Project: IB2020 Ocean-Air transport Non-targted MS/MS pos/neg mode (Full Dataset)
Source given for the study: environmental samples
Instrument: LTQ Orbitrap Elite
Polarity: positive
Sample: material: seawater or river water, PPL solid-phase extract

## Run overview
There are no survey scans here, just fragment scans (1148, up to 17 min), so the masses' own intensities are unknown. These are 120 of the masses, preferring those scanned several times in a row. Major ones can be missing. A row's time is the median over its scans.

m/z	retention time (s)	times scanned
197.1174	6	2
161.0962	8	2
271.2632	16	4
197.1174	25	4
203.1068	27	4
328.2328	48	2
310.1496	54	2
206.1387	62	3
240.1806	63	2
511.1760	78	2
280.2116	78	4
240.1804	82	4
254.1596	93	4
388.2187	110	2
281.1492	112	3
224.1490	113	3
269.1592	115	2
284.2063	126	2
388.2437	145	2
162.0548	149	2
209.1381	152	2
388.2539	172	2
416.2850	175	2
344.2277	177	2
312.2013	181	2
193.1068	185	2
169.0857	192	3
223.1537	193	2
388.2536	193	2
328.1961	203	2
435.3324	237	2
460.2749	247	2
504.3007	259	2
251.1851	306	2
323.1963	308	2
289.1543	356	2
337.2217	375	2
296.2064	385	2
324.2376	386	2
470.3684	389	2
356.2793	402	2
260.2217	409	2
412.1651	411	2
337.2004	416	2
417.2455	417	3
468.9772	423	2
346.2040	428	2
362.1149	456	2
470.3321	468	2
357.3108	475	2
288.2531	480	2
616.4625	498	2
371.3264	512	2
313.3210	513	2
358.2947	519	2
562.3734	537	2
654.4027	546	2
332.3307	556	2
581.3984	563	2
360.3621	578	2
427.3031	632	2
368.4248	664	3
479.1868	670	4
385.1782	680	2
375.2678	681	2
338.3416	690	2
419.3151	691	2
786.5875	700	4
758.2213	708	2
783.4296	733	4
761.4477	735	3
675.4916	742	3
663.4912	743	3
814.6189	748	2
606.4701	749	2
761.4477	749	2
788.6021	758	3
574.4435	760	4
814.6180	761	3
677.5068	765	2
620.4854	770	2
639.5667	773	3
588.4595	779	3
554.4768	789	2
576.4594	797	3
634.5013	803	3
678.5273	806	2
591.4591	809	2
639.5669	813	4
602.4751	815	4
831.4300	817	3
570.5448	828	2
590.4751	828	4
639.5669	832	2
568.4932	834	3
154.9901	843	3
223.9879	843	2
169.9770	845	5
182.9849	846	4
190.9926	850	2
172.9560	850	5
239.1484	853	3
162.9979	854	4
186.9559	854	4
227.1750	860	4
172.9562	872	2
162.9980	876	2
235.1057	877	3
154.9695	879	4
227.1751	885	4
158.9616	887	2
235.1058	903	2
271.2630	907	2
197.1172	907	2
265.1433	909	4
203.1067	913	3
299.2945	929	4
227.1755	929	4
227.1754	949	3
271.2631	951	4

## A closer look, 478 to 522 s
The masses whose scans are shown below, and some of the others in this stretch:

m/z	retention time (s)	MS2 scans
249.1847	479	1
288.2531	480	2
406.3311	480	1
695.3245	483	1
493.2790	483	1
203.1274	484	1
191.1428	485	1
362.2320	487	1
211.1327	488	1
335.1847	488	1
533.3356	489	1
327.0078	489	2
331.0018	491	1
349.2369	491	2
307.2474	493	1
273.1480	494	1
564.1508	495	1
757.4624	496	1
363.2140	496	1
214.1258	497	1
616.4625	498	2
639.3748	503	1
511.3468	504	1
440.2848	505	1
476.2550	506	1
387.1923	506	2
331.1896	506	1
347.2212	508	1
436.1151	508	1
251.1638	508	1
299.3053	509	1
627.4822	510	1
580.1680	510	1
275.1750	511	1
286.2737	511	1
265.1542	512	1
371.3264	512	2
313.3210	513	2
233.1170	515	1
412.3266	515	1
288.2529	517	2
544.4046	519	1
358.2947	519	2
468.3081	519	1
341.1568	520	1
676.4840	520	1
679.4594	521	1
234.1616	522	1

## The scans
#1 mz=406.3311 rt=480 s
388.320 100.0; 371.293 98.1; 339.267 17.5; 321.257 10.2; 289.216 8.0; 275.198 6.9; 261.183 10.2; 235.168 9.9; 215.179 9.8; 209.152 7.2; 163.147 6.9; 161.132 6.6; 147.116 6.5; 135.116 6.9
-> Likely formula C25H43NO3 ([M+H]+, ion C25H44NO3+). Confidence 0.90. Class: Steroids and steroid derivatives.
Chance of each structure for C25H43NO3 [M+H]+: COC(=O)CCC(C)C1CCC2C3CCC4CC(N)CCC4(C)C3CC(O)C12C (in silico): 0.11; COC(=O)CCC(C)C1CCC2C3C(O)CC4CC(N)CCC4(C)C3CCC12C: 0.04; COC(=O)CCC(C)C1CCC2C3CCC4CC(O)CCC4(C)C3CC(N)C12C: 0.03; something else: 0.82
Assigned peaks: m/z 135.116 C10H15+; m/z 147.116 C11H15+; m/z 161.132 C12H17+; m/z 163.147 C12H19+; m/z 209.152 C13H21O2+; m/z 215.179 C16H23+; m/z 235.168 C15H23O2+; m/z 261.183 C17H25O2+; m/z 321.257 C24H33+; m/z 339.267 C24H35O+; m/z 371.293 C25H39O2+; m/z 388.320 C25H42NO2+

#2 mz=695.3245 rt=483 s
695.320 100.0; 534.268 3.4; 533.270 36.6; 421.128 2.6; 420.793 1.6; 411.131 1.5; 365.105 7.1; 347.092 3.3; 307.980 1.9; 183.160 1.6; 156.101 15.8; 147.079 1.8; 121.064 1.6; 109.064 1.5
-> Tentative composition C33H52NaO14+. A better scan would help confirm this. Confidence 0.69.
Assigned peaks: m/z 109.064 C7H9O+; m/z 121.064 C8H9O+; m/z 147.079 C10H11O+; m/z 347.092 C12H20NaO10+; m/z 365.105 C14H21O11+; m/z 533.270 C27H42NaO9+; m/z 695.320 precursor

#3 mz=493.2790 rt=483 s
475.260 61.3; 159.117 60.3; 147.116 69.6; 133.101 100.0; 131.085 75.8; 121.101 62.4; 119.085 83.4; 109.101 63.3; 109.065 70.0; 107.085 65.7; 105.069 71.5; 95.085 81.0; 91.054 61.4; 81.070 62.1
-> Tentative composition C27H41O8+. Confidence 0.82.
Assigned peaks: m/z 81.070 C6H9+; m/z 91.054 C7H7+; m/z 95.085 C7H11+; m/z 105.069 C8H9+; m/z 107.085 C8H11+; m/z 109.065 C7H9O+; m/z 109.101 C8H13+; m/z 119.085 C9H11+; m/z 121.101 C9H13+; m/z 131.085 C10H11+; m/z 133.101 C10H13+; m/z 147.116 C11H15+; m/z 159.117 C12H15+

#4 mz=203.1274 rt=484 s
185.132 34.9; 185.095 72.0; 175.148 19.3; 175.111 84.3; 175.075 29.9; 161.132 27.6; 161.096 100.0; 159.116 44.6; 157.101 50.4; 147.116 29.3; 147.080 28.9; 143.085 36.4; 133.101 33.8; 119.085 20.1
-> Ion formula C10H19O4+; adduct and structure open. Possibly formed in the source.

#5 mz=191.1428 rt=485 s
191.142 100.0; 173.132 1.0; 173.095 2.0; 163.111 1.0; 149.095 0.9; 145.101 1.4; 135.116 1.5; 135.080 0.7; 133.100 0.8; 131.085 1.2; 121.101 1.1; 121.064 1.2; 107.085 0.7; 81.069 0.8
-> Ion formula C13H19O+; adduct and structure open. Confidence 0.99.
Assigned peaks: m/z 81.069 C6H9+; m/z 107.085 C8H11+; m/z 121.064 C8H9O+; m/z 121.101 C9H13+; m/z 131.085 C10H11+; m/z 133.100 C10H13+; m/z 135.080 C9H11O+; m/z 135.116 C10H15+; m/z 145.101 C11H13+; m/z 149.095 C10H13O+; m/z 163.111 C11H15O+; m/z 173.132 C13H17+; m/z 191.142 precursor

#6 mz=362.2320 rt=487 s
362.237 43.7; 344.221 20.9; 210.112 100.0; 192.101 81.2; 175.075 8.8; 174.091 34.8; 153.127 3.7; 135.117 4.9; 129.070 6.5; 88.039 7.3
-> Likely formula C21H31NO4 ([M+H]+, ion C21H32NO4+). Confidence 0.72.
Assigned peaks: m/z 88.039 C3H6NO2+; m/z 129.070 C10H9+; m/z 135.117 C10H15+; m/z 174.091 C11H12NO+; m/z 175.075 C11H11O2+; m/z 192.101 C11H14NO2+; m/z 210.112 C11H16NO3+; m/z 344.221 C21H30NO3+

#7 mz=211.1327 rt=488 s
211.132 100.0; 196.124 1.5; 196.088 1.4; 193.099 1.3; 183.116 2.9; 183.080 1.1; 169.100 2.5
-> Tentative composition C12H19O3+. A better scan would help confirm this.

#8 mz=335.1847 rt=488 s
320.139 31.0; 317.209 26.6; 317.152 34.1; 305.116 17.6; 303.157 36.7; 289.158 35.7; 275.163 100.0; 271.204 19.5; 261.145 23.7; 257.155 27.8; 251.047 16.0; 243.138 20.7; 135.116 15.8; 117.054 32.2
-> Tentative composition C19H27O5+. Confidence 0.65.
Assigned peaks: m/z 117.054 C5H9O3+; m/z 135.116 C10H15+; m/z 243.138 C16H19O2+; m/z 275.163 C17H23O3+; m/z 303.157 C18H23O4+

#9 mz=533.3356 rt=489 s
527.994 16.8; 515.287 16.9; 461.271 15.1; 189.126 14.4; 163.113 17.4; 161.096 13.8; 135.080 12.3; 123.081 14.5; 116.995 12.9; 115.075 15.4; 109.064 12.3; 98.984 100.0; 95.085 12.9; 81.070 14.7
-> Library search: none. No confident formula. Low-mass fragments fit 109.064 C7H9O+, 95.085 C7H11+, 81.070 C6H9+.

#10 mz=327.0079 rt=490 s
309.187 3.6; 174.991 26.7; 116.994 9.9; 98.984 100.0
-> Tentative composition C9H19Cl3O4P+. Confidence 0.88. Class: Organic phosphoric acids and derivatives.

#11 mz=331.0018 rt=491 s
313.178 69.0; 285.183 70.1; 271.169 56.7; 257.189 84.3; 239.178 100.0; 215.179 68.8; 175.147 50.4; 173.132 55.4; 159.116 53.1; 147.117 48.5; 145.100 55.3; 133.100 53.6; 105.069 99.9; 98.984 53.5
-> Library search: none. No confident formula. Low-mass fragments fit 105.069 C8H9+.

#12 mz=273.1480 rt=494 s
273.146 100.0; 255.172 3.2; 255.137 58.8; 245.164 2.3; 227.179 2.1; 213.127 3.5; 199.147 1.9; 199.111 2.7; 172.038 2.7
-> Likely formula C17H20O3 ([M+H]+, ion C17H21O3+). Confidence 0.83.
Assigned peaks: m/z 199.111 C14H15O+; m/z 213.127 C15H17O+; m/z 255.137 C17H19O2+; m/z 273.146 precursor

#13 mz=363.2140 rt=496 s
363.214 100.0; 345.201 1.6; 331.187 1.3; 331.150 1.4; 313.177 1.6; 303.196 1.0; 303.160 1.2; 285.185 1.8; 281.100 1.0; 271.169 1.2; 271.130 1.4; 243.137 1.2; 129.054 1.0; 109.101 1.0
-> Tentative composition C19H32NaO5+. Confidence 0.59.
Assigned peaks: m/z 109.101 C8H13+; m/z 129.054 C6H9O3+; m/z 243.137 C16H19O2+; m/z 331.187 C18H28NaO4+; m/z 363.214 precursor

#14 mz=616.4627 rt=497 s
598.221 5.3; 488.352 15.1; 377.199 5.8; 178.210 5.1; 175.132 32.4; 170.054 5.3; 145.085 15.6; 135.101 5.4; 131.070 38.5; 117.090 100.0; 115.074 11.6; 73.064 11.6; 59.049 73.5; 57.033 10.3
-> [M+NH4]+ of C30H62O11, probably PPG (10), CC(O)COC(C)COC(C)COC(C)COC(C)COC(C)COC(C)COC(C)COC(C)COC(C)CO. Confidence 0.77.
Chance of each structure for C30H62O11 [M+NH4]+: PPG (10), CC(O)COC(C)COC(C)COC(C)COC(C)COC(C)COC(C)COC(C)COC(C)COC(C)CO: 0.77; CC(O)COC(C)COC(C)COC(C)COC(C)COCC(C)OCC(C)OCC(C)OCC(C)OCC(C)O: 0.06; something else: 0.17
Assigned peaks: m/z 57.033 C3H5O+; m/z 59.049 C3H7O+; m/z 73.064 C4H9O+; m/z 115.074 C6H11O2+; m/z 117.090 C6H13O2+; m/z 131.070 C6H11O3+; m/z 135.101 C6H15O3+; m/z 145.085 C7H13O3+; m/z 175.132 C9H19O3+

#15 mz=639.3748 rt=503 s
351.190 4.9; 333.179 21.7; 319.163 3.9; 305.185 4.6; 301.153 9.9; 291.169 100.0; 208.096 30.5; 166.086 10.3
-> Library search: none. Formula candidates: C35H51N4O7+ 0.31. Low-mass fragments fit 166.086 C9H12NO2+.

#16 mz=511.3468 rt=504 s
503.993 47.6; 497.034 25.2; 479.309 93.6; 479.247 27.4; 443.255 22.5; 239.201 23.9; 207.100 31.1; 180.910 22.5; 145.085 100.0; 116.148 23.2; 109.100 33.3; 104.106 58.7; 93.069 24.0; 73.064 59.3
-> Ion formula C25H51O10+; adduct and structure open. A better scan would help confirm this.

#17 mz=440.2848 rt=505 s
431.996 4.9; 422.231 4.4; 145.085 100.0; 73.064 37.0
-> Likely formula C20H38O9 ([M+NH4]+, ion C20H42NO9+). Confidence 0.77.
Assigned peaks: m/z 73.064 C4H9O+; m/z 145.085 C7H13O3+

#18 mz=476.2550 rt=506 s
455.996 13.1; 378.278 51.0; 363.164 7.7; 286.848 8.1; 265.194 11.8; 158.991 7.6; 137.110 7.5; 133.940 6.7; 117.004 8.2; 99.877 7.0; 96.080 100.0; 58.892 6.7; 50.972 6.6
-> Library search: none. Formula candidates: C26H39NO5P+ 0.15. Mass differences fit H3PO4 to 378.278. Low-mass fragments fit 96.080 C6H10N+.

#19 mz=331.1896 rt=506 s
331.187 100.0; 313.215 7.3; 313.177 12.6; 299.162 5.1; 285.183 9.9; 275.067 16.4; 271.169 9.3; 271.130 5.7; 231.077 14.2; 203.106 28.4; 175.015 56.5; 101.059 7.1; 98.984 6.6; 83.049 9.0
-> Ion formula C20H27O4+; adduct and structure open.

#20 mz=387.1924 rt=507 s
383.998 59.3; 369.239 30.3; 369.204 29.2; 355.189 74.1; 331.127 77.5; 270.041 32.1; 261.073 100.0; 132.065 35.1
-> Tentative composition C21H27N2O5+. A better scan would help confirm this.

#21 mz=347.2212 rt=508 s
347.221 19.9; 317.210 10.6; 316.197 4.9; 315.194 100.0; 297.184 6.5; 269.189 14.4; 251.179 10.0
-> Likely formula C21H30O4 ([M+H]+, ion C21H31O4+). Confidence 0.94.
Assigned peaks: m/z 251.179 C19H23+; m/z 269.189 C19H25O+; m/z 297.184 C20H25O2+; m/z 315.194 C20H27O3+; m/z 317.210 C20H29O3+; m/z 347.221 precursor

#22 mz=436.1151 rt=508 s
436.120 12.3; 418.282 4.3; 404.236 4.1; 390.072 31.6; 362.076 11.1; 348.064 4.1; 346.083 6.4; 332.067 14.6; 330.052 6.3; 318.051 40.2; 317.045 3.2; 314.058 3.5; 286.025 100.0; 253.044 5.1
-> Likely formula C21H22ClNO7 ([M+H]+, ion C21H23ClNO7+). Confidence 0.97.
Chance of each structure for C21H22ClNO7 [M+H]+: CCOC(=O)c1c(COCC(=O)OC)nc(C)c(C(=O)OC)c1-c1ccccc1Cl (in silico): 0.19; CCOC(=O)c1c(C)nc(COCC(=O)O)c(C(=O)OCC)c1-c1ccccc1Cl (in silico): 0.03; something else: 0.78
Assigned peaks: m/z 286.025 C15H9ClNO3+; m/z 318.051 C16H13ClNO4+; m/z 330.052 C17H13ClNO4+; m/z 332.067 C17H15ClNO4+; m/z 346.083 C18H17ClNO4+; m/z 362.076 C18H17ClNO5+; m/z 390.072 C19H17ClNO6+

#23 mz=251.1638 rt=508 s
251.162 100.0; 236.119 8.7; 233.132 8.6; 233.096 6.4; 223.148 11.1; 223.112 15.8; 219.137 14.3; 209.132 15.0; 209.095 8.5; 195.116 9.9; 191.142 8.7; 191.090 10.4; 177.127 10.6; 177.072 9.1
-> Ion formula C15H23O3+; adduct and structure open. A better scan would help confirm this.

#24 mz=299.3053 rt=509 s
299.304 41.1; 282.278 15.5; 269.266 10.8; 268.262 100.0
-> Tentatively N-[3-(methylamino)propyl]tetradecanamide, CCCCCCCCCCCCCC(=O)NCCCNC or a related isomer (C18H38N2O, [M+H]+). Confidence 0.51.
Assigned peaks: m/z 268.262 C17H34NO+; m/z 282.278 C18H36NO+; m/z 299.304 precursor

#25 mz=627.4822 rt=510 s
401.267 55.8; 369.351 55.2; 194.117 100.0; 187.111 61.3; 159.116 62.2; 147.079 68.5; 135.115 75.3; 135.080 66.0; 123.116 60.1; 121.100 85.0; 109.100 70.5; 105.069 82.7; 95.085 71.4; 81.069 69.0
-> Likely formula C36H66O8 ([M+H]+, ion C36H67O8+). A better scan would help confirm this. Confidence 0.78.
Assigned peaks: m/z 81.069 C6H9+; m/z 95.085 C7H11+; m/z 105.069 C8H9+; m/z 109.100 C8H13+; m/z 121.100 C9H13+; m/z 123.116 C9H15+; m/z 135.080 C9H11O+; m/z 135.115 C10H15+; m/z 147.079 C10H11O+; m/z 159.116 C12H15+; m/z 187.111 C13H15O+

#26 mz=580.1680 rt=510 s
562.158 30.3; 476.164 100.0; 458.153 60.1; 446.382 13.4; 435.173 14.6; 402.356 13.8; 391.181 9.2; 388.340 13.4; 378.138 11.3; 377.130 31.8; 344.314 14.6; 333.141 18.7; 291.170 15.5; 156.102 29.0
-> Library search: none. No confident formula. Low-mass fragments fit 156.102 C8H14NO2+.

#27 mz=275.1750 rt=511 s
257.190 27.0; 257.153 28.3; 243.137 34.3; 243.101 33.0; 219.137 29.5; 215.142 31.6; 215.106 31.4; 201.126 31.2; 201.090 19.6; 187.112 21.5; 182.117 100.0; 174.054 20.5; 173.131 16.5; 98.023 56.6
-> Tentative composition C16H23N2O2+. Confidence 0.54.
Assigned peaks: m/z 98.023 C4H4NO2+; m/z 173.131 C13H17+; m/z 174.054 C10H8NO2+; m/z 182.117 C10H16NO2+; m/z 187.112 C13H15O+; m/z 201.090 C13H13O2+; m/z 201.126 C14H17O+; m/z 215.106 C14H15O2+; m/z 215.142 C15H19O+; m/z 219.137 C14H19O2+

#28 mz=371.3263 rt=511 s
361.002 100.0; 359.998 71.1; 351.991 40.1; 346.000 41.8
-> Ion formula C21H43N2O3+; adduct and structure open. A better scan would help confirm this.

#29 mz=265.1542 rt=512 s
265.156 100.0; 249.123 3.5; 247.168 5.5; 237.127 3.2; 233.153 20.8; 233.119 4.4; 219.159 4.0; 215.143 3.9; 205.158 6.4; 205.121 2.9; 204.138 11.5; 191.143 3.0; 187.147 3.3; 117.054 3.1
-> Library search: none. No confident formula. Low-mass fragments fit 117.054 C5H9O3+.

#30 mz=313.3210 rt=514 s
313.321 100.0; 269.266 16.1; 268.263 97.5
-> Likely N-[3-(dimethylamino)propyl]tetradecanamide, CCCCCCCCCCCCCC(=O)NCCCN(C)C or a close isomer (C19H40N2O, [M+H]+). Confidence 0.81.
Assigned peaks: m/z 268.263 C17H34NO+; m/z 313.321 precursor

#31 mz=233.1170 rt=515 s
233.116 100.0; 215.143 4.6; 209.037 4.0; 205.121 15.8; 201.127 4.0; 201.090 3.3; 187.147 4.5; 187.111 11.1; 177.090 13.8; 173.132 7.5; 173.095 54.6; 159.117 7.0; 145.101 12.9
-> Ion formula C14H17O3+; adduct and structure open. Confidence 1.00.
Assigned peaks: m/z 145.101 C11H13+; m/z 159.117 C12H15+; m/z 173.095 C12H13O+; m/z 177.090 C11H13O2+; m/z 187.111 C13H15O+; m/z 201.090 C13H13O2+; m/z 205.121 C13H17O2+; m/z 233.116 precursor

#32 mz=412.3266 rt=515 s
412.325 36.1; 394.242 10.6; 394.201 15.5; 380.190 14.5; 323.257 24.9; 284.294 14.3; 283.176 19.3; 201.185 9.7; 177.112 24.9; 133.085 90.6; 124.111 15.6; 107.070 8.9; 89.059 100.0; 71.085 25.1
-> Likely formula C20H42O7 ([M+NH4]+, ion C20H46NO7+). Confidence 0.92. Class: Organooxygen compounds.
Chance of each structure for C20H42O7 [M+NH4]+: CCCCCCCCOCCOCCOCCOCCOCCOCCO: 0.47; CCCCC(CC)COCCOCCOCCOCCOCCOCCO: 0.04; something else: 0.49
Assigned peaks: m/z 71.085 C5H11+; m/z 89.059 C4H9O2+; m/z 107.070 C4H11O3+; m/z 133.085 C6H13O3+; m/z 177.112 C8H17O4+; m/z 284.294 C18H38NO+; m/z 323.257 C20H35O3+; m/z 412.325 precursor

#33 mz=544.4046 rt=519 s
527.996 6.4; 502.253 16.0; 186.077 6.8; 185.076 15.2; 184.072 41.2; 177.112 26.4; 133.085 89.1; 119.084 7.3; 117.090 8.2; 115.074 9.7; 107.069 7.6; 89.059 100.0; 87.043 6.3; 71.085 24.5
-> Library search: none. No confident formula. Low-mass fragments fit 133.085 C6H13O3+, 107.069 C4H11O3+, 89.059 C4H9O2+, 87.043 C4H7O2+, 71.085 C5H11+. Commonly read as 133.085 (polyethylene glycol unit), 89.059 (polyethylene glycol unit), though other structures fit.

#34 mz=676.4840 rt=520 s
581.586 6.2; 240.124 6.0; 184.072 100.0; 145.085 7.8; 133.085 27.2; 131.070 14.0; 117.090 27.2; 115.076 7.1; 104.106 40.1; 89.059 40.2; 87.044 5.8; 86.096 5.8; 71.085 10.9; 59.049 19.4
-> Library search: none. No confident formula. Low-mass fragments fit 145.085 C7H13O3+, 133.085 C6H13O3+, 131.070 C6H11O3+, 117.090 C6H13O2+, 104.106 C5H14NO+, 89.059 C4H9O2+, 87.044 C4H7O2+, 86.096 C5H12N+, 71.085 C5H11+, 59.049 C3H7O+. Commonly read as 133.085 (polyethylene glycol unit), 104.106 (choline), 89.059 (polyethylene glycol unit), though other structures fit.

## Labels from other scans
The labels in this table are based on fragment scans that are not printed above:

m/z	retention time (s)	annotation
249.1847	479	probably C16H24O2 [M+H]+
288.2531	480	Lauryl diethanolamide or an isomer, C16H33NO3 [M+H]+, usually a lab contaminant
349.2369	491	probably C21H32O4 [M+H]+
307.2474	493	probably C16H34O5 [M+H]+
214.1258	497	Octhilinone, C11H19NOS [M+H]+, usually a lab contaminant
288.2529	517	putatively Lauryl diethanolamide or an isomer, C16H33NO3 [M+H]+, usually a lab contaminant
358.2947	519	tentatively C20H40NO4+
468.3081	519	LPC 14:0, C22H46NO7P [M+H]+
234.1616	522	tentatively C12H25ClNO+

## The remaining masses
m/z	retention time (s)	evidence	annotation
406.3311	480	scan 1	probably C25H43NO3 [M+H]+
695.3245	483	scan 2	tentatively C33H52NaO14+
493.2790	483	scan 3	tentatively C27H41O8+
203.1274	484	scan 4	probably C10H19O4+
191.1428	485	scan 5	C13H19O+
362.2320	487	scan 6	probably C21H31NO4 [M+H]+
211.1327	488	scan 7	tentatively C12H19O3+
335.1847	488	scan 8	tentatively C19H27O5+
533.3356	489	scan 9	unknown
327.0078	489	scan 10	tentatively C9H19Cl3O4P+
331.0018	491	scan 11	unknown
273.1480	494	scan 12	probably C17H20O3 [M+H]+
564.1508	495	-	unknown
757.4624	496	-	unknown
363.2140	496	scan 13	tentatively C19H32NaO5+
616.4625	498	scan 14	likely PPG (10), C30H62O11 [M+NH4]+, usually a lab contaminant
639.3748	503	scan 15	unknown
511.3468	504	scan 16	probably C25H51O10+
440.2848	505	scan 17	probably C20H38O9 [M+NH4]+
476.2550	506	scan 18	unknown
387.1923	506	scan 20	tentatively C21H27N2O5+
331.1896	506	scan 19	probably C20H27O4+
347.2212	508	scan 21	probably C21H30O4 [M+H]+
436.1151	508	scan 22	probably C21H22ClNO7 [M+H]+
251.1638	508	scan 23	probably C15H23O3+
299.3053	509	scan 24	tentatively N-[3-(methylamino)propyl]tetradecanamide or an isomer, C18H38N2O [M+H]+, usually a lab contaminant
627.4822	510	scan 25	probably C36H66O8 [M+H]+
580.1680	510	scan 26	unknown
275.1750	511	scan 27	tentatively C16H23N2O2+
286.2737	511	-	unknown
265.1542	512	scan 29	unknown
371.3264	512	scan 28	probably C21H43N2O3+
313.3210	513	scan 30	likely N-[3-(dimethylamino)propyl]tetradecanamide or an isomer, C19H40N2O [M+H]+, usually a lab contaminant
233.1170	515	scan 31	C14H17O3+
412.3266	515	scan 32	probably C20H42O7 [M+NH4]+
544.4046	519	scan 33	unknown
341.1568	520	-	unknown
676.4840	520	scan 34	unknown
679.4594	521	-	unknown